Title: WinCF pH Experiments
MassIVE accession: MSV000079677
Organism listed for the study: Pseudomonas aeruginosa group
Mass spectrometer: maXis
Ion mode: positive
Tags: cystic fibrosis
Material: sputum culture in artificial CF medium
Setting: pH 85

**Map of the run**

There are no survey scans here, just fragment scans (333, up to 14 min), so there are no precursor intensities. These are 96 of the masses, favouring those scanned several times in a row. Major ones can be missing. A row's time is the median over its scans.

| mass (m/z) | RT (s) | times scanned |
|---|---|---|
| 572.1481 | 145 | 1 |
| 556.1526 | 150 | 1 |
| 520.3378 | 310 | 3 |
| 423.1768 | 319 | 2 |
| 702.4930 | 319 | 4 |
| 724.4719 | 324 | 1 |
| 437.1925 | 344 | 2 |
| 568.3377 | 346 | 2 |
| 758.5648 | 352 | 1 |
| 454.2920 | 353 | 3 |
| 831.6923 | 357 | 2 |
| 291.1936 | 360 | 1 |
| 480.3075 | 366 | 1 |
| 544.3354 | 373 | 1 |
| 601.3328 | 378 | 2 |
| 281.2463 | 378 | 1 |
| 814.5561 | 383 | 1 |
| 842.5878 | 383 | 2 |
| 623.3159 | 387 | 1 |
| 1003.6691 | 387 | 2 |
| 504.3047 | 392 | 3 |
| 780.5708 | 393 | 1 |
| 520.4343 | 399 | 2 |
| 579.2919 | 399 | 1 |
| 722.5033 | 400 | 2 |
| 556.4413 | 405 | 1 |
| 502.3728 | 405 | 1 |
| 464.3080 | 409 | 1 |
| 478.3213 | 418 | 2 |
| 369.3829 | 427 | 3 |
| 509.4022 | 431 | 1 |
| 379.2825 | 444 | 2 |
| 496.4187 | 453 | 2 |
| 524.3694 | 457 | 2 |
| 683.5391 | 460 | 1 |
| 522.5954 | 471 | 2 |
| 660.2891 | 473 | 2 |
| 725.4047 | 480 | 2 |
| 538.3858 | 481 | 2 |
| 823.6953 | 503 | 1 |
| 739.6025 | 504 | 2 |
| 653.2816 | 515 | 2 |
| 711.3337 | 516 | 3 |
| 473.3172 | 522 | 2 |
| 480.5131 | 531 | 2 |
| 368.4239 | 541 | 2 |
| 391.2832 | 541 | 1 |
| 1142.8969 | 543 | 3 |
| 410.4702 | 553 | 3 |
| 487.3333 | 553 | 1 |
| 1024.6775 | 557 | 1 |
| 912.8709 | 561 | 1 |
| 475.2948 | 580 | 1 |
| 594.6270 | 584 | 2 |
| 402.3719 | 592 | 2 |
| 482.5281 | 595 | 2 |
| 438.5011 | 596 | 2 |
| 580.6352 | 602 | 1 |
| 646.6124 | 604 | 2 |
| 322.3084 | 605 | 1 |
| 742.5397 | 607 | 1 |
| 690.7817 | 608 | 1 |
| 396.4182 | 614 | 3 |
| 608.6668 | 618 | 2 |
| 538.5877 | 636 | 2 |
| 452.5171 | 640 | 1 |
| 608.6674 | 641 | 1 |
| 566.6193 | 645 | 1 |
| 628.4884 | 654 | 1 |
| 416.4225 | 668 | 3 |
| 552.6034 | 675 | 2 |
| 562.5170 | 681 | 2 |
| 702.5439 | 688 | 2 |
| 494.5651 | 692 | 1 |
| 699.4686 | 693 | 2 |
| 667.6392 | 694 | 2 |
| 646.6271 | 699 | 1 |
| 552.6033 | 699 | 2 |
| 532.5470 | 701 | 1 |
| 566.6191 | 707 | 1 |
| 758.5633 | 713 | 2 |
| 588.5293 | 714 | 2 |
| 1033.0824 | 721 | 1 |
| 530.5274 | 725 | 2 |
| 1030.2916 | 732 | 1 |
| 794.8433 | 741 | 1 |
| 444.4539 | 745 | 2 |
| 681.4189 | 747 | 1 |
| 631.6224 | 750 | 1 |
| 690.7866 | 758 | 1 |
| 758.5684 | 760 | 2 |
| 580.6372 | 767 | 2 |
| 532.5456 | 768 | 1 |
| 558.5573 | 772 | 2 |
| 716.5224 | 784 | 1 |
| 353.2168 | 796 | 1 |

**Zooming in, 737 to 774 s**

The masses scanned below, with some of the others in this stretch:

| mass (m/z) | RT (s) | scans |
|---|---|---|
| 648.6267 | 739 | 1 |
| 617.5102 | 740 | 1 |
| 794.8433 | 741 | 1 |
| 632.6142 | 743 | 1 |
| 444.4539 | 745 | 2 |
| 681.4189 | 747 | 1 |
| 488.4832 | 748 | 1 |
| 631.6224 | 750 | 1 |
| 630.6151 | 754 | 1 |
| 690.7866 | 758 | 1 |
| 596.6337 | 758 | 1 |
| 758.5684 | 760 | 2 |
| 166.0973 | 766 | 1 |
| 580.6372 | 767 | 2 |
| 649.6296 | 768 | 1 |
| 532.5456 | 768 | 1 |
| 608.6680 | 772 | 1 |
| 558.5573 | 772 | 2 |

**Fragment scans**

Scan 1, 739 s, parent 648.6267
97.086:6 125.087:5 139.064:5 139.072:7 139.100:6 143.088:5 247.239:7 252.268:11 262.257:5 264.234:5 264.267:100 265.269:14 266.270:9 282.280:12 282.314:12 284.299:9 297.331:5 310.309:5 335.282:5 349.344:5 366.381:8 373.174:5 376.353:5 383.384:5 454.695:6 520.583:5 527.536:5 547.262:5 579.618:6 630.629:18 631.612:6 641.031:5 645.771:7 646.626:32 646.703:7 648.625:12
The fragments point to ceramide: Cer 18:1;O2/24:1, C42H81NO3, [M+H]+.
Fragment ions: 252.268 C17H34N+; 264.234 C17H30NO+; 264.267 C18H34N+; 282.280 C18H36NO+; 282.314 C19H40N+; 310.309 C20H40NO+; 349.344 C24H45O+; 520.583 C36H74N+ (C6H8O3 lost); 527.536 C34H71O3+ (C8H11N lost); 648.625 C42H82NO3+ (precursor)

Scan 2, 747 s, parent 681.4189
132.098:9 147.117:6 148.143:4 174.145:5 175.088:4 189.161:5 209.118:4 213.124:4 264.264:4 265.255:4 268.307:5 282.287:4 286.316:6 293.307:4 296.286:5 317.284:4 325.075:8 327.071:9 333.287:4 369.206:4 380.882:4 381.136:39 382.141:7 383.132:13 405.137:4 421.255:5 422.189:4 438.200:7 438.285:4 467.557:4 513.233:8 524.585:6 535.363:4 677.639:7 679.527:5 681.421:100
Small ions: 148.143 C6H18N3O+, 147.117 C11H15+. No confident formula. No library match.

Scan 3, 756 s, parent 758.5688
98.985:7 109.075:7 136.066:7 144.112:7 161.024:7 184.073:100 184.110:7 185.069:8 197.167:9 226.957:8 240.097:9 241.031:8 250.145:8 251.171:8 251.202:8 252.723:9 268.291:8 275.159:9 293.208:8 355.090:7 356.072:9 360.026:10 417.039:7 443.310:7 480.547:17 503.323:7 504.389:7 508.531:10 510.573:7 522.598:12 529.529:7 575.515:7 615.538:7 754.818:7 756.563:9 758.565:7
Fragments are those of a phosphatidylcholine. Mass fits PC 34:2, C42H80NO8P, as [M+H]+.
Fragment ions: 161.024 C9H5O3+; 184.110 C6H19NO3P+; 250.145 C14H20NO3+; 443.310 C21H48O7P+; 480.547 C33H70N+; 522.598 C36H76N+; 615.538 C40H71O4+

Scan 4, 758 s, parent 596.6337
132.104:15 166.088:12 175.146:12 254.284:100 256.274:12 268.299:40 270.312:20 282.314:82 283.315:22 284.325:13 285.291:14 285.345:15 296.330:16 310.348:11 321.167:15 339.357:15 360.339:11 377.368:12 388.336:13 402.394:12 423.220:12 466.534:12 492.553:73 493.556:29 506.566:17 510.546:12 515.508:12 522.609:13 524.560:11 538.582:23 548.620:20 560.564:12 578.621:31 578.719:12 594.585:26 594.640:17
Best ion formula, uncertain: C39H82NO2+.

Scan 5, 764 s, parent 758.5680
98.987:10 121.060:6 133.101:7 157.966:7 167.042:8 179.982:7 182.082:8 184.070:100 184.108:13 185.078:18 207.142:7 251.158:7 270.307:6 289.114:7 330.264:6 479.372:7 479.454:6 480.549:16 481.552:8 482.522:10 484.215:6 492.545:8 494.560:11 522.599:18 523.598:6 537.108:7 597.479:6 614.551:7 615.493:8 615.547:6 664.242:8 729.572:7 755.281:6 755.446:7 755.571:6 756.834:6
Ion formula C42H81NO8P+; adduct and structure open.

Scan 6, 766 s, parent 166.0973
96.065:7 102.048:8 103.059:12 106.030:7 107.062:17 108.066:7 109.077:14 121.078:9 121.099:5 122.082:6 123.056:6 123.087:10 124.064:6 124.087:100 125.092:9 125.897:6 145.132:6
C8H12N3O+; most likely C8H11N3O as [M+H]+. No structure assigned. Class: Organonitrogen compounds. This scan alone may not settle the call.
Fragment ions: 109.077 C6H9N2+ (C2H3NO lost); 124.087 C6H10N3+ (C2H2O lost)

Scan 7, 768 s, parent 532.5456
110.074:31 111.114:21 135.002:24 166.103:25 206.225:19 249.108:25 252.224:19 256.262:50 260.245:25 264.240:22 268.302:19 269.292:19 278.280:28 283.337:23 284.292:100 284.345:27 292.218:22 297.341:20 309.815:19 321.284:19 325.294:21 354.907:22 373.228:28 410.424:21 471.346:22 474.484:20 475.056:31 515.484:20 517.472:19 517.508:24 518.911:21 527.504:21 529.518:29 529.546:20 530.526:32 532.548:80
Best ion formula, uncertain: C36H70NO+. Some main peaks are unassigned, so the spectrum may be mixed.

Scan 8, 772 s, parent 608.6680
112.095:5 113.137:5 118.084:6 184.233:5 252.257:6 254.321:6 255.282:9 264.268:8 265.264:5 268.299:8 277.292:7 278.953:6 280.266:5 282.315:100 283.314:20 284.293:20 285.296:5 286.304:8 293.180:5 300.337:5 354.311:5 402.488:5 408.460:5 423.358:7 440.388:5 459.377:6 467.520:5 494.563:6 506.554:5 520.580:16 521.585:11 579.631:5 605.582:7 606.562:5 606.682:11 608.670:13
Best ion formula, uncertain: C41H86NO+. This scan alone may not settle the call.
Fragment ions: 268.299 C18H38N+; 282.315 C19H40N+; 284.293 C18H38NO+; 467.520 C32H67O+ (C9H19N lost); 494.563 C34H72N+ (C7H14O lost); 520.580 C36H74N+ (C5H12O lost); 608.670 C41H86NO+ (precursor)

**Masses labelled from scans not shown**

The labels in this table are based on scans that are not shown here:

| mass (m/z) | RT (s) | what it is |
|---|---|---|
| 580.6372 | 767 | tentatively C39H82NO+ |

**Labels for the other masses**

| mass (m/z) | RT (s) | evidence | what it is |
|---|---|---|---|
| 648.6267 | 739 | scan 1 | Cer 18:1;O2/24:1, C42H81NO3 [M+H]+ |
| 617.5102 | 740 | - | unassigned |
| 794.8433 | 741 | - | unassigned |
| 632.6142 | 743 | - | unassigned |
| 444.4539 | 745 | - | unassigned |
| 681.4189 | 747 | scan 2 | unassigned |
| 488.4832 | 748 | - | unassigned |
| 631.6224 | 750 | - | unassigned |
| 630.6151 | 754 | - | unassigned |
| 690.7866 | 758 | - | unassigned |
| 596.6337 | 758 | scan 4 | tentatively C39H82NO2+ |
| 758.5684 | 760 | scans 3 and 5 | PC 34:2, C42H80NO8P [M+H]+ |
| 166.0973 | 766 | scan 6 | probably C8H11N3O [M+H]+ |
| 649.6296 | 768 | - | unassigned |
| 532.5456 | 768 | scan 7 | tentatively C36H70NO+ (the spectrum may be mixed) |
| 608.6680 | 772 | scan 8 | tentatively C41H86NO+ |
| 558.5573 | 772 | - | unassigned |